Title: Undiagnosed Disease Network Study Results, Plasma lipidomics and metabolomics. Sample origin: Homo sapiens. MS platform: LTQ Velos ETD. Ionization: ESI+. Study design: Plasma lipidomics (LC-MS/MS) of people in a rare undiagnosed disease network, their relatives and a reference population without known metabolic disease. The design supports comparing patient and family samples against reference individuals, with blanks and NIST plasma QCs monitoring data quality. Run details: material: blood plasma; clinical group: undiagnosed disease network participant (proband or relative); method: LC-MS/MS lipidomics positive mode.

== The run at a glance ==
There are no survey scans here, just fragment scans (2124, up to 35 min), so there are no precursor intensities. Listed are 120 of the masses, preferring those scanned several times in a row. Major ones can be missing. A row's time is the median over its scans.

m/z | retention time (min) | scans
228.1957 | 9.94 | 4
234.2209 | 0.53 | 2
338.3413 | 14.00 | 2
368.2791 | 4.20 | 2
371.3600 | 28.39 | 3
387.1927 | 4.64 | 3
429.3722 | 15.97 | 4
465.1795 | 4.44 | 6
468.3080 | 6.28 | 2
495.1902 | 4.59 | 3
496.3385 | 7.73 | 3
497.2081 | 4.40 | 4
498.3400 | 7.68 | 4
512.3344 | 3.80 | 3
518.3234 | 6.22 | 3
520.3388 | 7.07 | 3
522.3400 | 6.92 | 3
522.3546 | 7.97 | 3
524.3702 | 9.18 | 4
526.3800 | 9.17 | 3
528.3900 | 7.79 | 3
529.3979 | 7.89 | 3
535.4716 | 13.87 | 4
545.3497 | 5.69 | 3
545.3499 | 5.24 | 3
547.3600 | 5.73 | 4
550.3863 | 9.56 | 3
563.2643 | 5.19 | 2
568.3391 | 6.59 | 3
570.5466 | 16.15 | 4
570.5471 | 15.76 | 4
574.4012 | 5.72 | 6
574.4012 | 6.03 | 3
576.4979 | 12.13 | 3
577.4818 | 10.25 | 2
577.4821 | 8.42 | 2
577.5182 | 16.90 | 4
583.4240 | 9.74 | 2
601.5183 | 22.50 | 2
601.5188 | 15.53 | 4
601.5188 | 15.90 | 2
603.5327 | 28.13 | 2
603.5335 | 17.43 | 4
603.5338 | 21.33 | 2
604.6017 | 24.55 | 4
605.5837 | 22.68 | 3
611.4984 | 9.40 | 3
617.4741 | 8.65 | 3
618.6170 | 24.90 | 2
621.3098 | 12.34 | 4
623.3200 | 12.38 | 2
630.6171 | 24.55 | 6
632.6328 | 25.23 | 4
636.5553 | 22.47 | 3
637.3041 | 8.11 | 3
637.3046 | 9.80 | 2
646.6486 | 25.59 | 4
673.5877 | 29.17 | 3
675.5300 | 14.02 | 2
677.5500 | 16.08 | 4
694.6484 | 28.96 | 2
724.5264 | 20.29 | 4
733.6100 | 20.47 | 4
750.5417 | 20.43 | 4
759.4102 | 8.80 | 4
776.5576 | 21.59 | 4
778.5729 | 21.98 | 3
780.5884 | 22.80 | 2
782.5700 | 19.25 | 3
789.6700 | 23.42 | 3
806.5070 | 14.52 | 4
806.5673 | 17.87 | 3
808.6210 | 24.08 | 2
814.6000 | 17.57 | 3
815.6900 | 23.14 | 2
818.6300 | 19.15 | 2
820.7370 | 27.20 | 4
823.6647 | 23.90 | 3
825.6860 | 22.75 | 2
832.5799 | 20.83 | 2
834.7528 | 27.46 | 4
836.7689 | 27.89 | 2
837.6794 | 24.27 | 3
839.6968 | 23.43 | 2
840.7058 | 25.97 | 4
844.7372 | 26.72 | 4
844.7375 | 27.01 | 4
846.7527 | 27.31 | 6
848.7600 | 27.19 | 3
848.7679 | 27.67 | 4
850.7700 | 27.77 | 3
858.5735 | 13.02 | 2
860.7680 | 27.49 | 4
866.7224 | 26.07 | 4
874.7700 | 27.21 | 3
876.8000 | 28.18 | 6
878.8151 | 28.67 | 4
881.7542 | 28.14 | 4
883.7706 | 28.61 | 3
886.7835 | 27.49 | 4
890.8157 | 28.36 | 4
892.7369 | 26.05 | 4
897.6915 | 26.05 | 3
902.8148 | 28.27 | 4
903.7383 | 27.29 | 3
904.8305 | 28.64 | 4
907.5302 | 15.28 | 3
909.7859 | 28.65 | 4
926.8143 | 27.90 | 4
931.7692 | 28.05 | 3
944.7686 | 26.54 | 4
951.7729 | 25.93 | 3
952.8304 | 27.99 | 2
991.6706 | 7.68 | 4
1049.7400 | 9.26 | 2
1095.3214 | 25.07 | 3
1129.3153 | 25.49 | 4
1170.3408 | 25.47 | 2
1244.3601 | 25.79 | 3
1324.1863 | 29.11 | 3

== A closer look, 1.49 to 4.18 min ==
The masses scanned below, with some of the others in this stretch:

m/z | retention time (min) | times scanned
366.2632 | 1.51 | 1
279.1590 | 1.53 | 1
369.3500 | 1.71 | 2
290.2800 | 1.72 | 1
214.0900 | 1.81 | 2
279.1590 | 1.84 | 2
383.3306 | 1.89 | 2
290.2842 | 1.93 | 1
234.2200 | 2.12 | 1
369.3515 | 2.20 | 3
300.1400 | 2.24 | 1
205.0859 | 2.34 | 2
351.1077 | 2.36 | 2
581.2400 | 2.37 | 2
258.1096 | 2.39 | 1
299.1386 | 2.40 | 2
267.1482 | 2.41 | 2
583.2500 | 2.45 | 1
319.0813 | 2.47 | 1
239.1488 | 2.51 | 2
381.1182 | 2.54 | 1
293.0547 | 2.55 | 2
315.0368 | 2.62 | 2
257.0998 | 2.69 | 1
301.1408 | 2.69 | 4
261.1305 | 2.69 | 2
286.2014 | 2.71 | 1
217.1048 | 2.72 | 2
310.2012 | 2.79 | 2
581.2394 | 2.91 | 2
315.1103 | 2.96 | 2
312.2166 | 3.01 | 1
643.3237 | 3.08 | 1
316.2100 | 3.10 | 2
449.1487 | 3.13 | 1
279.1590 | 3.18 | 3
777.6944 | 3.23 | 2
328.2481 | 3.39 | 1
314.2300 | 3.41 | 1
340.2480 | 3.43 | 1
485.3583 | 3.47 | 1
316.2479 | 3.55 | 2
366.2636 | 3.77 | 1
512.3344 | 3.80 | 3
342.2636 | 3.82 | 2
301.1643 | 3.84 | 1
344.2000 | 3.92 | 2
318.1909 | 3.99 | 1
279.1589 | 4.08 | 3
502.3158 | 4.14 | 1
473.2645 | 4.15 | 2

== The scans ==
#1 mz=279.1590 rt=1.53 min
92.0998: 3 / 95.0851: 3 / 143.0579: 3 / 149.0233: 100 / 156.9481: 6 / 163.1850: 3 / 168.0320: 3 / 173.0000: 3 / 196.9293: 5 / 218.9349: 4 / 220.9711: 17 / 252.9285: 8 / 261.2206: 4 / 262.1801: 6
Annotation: C16H23O4+; most likely C16H22O4 as [M+H]+. No structure assigned. Confidence 0.95. Class: Benzene and substituted derivatives.
Peak assignments: 149.0233 C8H5O3+

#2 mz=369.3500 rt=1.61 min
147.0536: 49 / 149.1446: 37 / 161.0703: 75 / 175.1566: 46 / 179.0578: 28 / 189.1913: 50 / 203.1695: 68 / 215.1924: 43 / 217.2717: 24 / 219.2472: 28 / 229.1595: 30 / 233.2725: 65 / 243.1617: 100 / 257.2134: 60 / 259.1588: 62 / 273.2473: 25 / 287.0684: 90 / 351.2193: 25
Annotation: Ion formula probably C27H45+. A better scan would help confirm this. Some main peaks are unassigned, so the spectrum may be mixed.

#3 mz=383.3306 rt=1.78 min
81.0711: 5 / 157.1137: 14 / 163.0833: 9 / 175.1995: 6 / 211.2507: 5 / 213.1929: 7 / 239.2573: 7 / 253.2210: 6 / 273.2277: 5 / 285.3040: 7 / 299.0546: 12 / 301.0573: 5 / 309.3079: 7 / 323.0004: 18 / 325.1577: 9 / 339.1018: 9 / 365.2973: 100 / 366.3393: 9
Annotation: Ion formula probably C27H43O+. A better scan would help confirm this. Some main peaks are unassigned, so the spectrum may be mixed.

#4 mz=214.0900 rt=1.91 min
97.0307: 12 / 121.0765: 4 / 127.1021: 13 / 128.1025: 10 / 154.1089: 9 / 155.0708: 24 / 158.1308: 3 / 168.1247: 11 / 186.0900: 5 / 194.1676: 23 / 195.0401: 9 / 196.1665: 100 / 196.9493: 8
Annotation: Ion formula probably C10H16NO2S+. A better scan would help confirm this. Some main peaks are unassigned, so the spectrum may be mixed.

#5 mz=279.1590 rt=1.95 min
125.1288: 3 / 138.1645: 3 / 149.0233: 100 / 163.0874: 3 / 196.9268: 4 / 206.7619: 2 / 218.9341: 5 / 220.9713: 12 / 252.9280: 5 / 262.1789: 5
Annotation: C16H23O4+; most likely C16H22O4 as [M+H]+. No structure assigned. Confidence 0.95. Class: Benzene and substituted derivatives.
Peak assignments: 149.0233 C8H5O3+

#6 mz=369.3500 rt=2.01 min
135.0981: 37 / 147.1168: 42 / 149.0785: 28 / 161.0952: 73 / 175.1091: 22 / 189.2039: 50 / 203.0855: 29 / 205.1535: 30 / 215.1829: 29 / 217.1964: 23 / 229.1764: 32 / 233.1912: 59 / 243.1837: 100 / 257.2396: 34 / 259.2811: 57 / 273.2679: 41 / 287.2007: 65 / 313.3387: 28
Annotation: Ion formula probably C27H45+. A better scan would help confirm this. Some main peaks are unassigned, so the spectrum may be mixed.

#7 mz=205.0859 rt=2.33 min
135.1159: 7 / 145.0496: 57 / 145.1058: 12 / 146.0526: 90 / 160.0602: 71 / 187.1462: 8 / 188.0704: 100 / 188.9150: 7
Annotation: The ion is C12H13O3+. A better scan would help confirm this.

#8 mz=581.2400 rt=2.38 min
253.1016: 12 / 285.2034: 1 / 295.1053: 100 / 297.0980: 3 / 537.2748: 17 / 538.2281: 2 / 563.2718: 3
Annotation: Ion formula probably C33H33N4O6+. Confidence 0.73. Class: Tetrapyrroles and derivatives. A better scan would help confirm this.
Peak assignments: 253.1016 C20H13+ | 295.1053 C14H17NO6+•

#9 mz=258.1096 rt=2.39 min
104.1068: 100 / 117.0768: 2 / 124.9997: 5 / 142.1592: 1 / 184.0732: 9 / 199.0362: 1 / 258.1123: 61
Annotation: Ranked ion formulas (unconfirmed): C8H21NO6P+, score 0.53; C10H21KNO4+, score 0.35. Under C8H21NO6P+: fragment formulas: 184.0732 C5H15NO4P+, 124.9997 C2H6O4P+, 104.1068 C5H14NO+.

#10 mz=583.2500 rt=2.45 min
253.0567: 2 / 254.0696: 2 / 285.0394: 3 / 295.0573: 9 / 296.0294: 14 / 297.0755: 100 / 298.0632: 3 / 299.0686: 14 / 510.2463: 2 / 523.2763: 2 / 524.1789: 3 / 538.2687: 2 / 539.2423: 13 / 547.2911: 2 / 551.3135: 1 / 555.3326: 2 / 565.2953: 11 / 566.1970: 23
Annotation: Ion formula probably C30H40NaO10+. Confidence 0.82.
Peak assignments: 295.0573 C15H12NaO5+ | 296.0294 C14H9NaO6+• | 297.0755 C17H13O5+

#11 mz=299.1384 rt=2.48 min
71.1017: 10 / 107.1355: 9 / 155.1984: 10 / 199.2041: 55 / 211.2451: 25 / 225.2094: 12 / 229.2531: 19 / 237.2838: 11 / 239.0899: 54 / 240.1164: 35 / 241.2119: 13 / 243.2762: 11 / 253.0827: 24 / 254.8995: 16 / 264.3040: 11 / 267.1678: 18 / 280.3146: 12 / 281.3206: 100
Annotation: Ion formula probably C17H19N2O3+. A better scan would help confirm this. Some main peaks are unassigned, so the spectrum may be mixed.

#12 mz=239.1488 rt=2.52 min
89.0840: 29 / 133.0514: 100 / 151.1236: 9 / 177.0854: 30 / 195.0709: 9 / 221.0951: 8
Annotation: The ion is C10H23O6+. A better scan would help confirm this. Some main peaks are unassigned, so the spectrum may be mixed.

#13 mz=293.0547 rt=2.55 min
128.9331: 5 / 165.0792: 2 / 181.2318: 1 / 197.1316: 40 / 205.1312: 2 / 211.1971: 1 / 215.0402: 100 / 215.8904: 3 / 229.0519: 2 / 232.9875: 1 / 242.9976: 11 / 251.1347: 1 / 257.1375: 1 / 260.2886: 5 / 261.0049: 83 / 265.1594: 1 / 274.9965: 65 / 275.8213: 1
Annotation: Reads as inorganic or metal-containing ion. A better scan would help confirm this. Confidence 0.78.

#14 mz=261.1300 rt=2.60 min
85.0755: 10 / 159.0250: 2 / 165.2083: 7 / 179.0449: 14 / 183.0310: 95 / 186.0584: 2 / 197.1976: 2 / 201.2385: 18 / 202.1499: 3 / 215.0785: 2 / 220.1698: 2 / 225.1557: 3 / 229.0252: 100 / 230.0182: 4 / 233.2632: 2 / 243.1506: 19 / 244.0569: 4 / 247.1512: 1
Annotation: The ion is C10H22NaO6+. Another ion of the same compound would help confirm this. Some main peaks are unassigned, so the spectrum may be mixed.

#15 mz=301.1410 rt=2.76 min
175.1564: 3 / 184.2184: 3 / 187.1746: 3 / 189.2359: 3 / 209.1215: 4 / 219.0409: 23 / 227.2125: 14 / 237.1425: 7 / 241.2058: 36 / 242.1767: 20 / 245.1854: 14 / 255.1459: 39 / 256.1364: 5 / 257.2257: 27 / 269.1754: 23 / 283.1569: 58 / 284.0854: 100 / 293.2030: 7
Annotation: Ion formula probably C16H22NaO4+. A better scan would help confirm this. Some main peaks are unassigned, so the spectrum may be mixed.

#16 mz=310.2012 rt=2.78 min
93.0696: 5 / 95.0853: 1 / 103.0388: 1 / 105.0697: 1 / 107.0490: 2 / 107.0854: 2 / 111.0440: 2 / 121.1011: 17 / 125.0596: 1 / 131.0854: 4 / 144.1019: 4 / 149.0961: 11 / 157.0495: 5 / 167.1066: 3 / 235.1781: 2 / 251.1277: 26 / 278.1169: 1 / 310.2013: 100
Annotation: Ion formula probably C17H28NO4+. Confidence 0.75. Class: Fatty Acyls.
Peak assignments: 93.0696 C7H9+ | 103.0388 C4H7O3+ | 105.0697 C8H9+ | 107.0490 C7H7O+ | 107.0854 C8H11+ | 111.0440 C6H7O2+ | 121.1011 C9H13+ | 131.0854 C10H11+ | 144.1019 C7H14NO2+ | 149.0961 C10H13O+ | 157.0495 C7H9O4+ | 167.1066 C10H15O2+ | 251.1277 C14H19O4+ | 310.2013 C17H28NO4+ precursor

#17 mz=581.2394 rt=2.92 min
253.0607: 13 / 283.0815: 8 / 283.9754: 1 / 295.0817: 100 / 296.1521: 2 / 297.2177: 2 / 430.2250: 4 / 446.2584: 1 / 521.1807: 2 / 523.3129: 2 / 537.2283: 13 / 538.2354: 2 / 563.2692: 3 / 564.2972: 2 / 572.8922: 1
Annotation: Ion formula probably C33H33N4O6+. Confidence 0.73. Class: Tetrapyrroles and derivatives. A better scan would help confirm this.
Peak assignments: 253.0607 C14H9N2O3+ | 283.0815 C14H11N4O3+ | 295.0817 C15H11N4O3+

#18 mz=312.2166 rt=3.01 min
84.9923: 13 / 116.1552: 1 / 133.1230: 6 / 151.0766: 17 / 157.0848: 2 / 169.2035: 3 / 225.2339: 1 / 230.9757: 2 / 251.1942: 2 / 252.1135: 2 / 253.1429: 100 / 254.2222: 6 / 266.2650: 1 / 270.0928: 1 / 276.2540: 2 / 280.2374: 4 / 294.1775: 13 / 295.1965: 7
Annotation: Ion formula probably C17H30NO4+. Confidence 0.83.
Peak assignments: 84.9923 C3HO3+ | 133.1230 C7H17O2+ | 253.1429 C14H21O4+

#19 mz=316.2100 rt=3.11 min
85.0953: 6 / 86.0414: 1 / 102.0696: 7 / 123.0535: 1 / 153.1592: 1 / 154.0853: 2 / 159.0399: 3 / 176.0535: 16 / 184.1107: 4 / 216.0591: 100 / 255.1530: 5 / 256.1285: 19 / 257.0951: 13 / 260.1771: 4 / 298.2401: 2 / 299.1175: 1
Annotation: The ion is C16H30NO5+. A better scan would help confirm this. Some main peaks are unassigned, so the spectrum may be mixed.

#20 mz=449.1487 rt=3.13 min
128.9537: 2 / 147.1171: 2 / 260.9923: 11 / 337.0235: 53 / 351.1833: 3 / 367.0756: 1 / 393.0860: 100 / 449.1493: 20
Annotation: Ranked ion formulas (unconfirmed): C20H25N4O6S+, score 0.28. Precursor loses C4H8 to 393.0860.

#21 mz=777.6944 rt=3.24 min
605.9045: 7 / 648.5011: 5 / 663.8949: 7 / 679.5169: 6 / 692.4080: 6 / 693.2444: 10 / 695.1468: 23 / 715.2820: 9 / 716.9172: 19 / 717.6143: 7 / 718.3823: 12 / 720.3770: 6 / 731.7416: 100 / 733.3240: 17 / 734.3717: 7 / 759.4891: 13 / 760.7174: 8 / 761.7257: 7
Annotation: The ion is C47H94NaO6+. A better scan would help confirm this. Some main peaks are unassigned, so the spectrum may be mixed.

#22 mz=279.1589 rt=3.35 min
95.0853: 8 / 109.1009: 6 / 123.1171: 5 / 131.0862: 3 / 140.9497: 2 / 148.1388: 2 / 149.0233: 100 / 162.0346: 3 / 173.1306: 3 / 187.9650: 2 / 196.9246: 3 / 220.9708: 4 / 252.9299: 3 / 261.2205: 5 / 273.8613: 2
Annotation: [M+H]+ of C16H22O4; a weak lead is Dibutyl phthalate, CCCCOC(=O)c1ccccc1C(=O)OCCCC or something close to it. Confidence 0.51. Class: Benzene and substituted derivatives.
Peak assignments: 95.0853 C7H11+ | 109.1009 C8H13+ | 123.1171 C9H15+ | 149.0233 C8H5O3+

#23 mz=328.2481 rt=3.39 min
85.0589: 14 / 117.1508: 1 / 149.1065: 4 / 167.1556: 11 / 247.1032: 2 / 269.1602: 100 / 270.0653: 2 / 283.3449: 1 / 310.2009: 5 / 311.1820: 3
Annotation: The ion is C18H34NO4+. A better scan would help confirm this.

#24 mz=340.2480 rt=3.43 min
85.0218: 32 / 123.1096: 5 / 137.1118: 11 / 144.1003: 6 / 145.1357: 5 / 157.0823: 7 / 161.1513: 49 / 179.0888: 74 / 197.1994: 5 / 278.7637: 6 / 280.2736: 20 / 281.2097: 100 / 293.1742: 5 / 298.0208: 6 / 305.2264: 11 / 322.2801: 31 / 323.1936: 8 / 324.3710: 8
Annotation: Ion formula probably C19H34NO4+. Some main peaks are unassigned, so the spectrum may be mixed.

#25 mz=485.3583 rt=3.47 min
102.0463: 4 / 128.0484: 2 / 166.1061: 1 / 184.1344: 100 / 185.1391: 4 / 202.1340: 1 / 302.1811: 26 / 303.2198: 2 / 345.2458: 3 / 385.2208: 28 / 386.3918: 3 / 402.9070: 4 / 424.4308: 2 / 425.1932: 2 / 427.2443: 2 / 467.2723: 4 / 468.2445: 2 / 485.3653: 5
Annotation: Ion formula probably C26H49N2O6+. A better scan would help confirm this.

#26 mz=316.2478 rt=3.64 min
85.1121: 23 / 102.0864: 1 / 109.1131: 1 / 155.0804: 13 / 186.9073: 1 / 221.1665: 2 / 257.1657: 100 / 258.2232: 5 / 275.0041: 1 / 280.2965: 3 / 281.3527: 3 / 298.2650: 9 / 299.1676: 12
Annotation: Ion formula probably C17H34NO4+. A better scan would help confirm this. Some main peaks are unassigned, so the spectrum may be mixed.

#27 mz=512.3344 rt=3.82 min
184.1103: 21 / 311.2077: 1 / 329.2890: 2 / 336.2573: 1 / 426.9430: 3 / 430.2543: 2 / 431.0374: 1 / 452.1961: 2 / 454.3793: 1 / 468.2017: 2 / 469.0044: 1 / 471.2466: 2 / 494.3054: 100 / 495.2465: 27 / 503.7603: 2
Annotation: The ion is C24H51NO8P+. A better scan would help confirm this. Some main peaks are unassigned, so the spectrum may be mixed.

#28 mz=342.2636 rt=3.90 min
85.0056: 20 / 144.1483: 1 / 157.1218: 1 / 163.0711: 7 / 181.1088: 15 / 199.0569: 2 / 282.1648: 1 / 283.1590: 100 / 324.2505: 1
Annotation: Ion formula probably C19H36NO4+. A better scan would help confirm this. Some main peaks are unassigned, so the spectrum may be mixed.

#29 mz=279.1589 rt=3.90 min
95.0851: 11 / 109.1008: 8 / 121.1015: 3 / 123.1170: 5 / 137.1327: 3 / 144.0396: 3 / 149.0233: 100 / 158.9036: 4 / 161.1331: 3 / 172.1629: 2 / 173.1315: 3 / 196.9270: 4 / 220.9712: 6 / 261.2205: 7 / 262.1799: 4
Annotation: [M+H]+ of C16H22O4; a weak lead is Dibutyl phthalate, CCCCOC(=O)c1ccccc1C(=O)OCCCC or something close to it. Confidence 0.50.
Peak assignments: 95.0851 C7H11+ | 109.1008 C8H13+ | 123.1170 C9H15+ | 149.0233 C8H5O3+

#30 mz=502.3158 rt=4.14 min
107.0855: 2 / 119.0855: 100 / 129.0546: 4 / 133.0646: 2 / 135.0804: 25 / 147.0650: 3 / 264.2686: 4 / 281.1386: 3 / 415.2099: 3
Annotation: Formula only (level 4): ion C29H44NO6+; adduct uncertain.
Peak assignments: 119.0855 C9H11+ | 135.0804 C9H11O+

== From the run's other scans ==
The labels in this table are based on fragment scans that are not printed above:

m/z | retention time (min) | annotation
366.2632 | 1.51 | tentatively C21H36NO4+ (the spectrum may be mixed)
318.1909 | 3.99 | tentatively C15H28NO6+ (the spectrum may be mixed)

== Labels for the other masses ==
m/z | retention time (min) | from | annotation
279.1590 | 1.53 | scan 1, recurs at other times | probably C16H22O4 [M+H]+ (perhaps background, or a peak's tail)
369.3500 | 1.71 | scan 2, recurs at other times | tentatively C27H45+ (the spectrum may be mixed) (perhaps background, or a peak's tail)
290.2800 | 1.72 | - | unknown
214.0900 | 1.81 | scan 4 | tentatively C10H16NO2S+ (the spectrum may be mixed)
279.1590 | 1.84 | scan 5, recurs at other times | probably C16H22O4 [M+H]+ (perhaps background, or a peak's tail)
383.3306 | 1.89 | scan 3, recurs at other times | tentatively C27H43O+ (the spectrum may be mixed) (perhaps background, or a peak's tail)
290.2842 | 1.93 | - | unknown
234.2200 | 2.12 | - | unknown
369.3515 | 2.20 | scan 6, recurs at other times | tentatively C27H45+ (the spectrum may be mixed) (perhaps background, or a peak's tail)
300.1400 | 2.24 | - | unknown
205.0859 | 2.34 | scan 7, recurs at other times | probably C12H13O3+ (perhaps background, or a peak's tail)
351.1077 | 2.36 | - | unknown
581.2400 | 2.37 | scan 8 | tentatively C33H33N4O6+
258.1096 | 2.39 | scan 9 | unknown
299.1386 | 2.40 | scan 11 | tentatively C17H19N2O3+ (the spectrum may be mixed)
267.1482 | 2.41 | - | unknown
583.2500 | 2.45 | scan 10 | tentatively C30H40NaO10+
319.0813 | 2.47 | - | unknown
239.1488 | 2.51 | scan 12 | probably C10H23O6+ (the spectrum may be mixed)
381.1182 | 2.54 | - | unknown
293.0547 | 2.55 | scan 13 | probably an inorganic or metal-containing ion
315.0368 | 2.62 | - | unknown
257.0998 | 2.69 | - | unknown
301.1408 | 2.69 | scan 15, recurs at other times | tentatively C16H22NaO4+ (the spectrum may be mixed) (perhaps background, or a peak's tail)
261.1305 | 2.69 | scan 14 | probably C10H22NaO6+ (the spectrum may be mixed)
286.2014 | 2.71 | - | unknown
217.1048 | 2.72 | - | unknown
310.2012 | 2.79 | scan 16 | tentatively C17H28NO4+
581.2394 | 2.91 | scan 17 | tentatively C33H33N4O6+
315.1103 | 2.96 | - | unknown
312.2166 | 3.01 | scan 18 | tentatively C17H30NO4+
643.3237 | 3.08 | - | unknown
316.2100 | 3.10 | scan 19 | probably C16H30NO5+ (the spectrum may be mixed)
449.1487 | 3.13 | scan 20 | unknown
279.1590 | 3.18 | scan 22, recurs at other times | tentatively Dibutyl phthalate or an isomer, C16H22O4 [M+H]+, usually a lab contaminant (perhaps background, or a peak's tail)
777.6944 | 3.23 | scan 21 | probably C47H94NaO6+ (the spectrum may be mixed)
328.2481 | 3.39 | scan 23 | probably C18H34NO4+
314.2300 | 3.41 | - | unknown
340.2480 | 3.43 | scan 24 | tentatively C19H34NO4+ (the spectrum may be mixed)
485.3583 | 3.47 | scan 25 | tentatively C26H49N2O6+
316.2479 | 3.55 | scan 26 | tentatively C17H34NO4+ (the spectrum may be mixed)
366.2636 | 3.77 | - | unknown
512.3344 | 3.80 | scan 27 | probably C24H51NO8P+ (the spectrum may be mixed)
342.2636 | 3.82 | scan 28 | tentatively C19H36NO4+ (the spectrum may be mixed)
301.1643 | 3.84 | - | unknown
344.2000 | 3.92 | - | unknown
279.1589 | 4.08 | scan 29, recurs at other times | tentatively Dibutyl phthalate or an isomer, C16H22O4 [M+H]+, usually a lab contaminant (perhaps background, or a peak's tail)
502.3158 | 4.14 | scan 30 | C29H44NO6+
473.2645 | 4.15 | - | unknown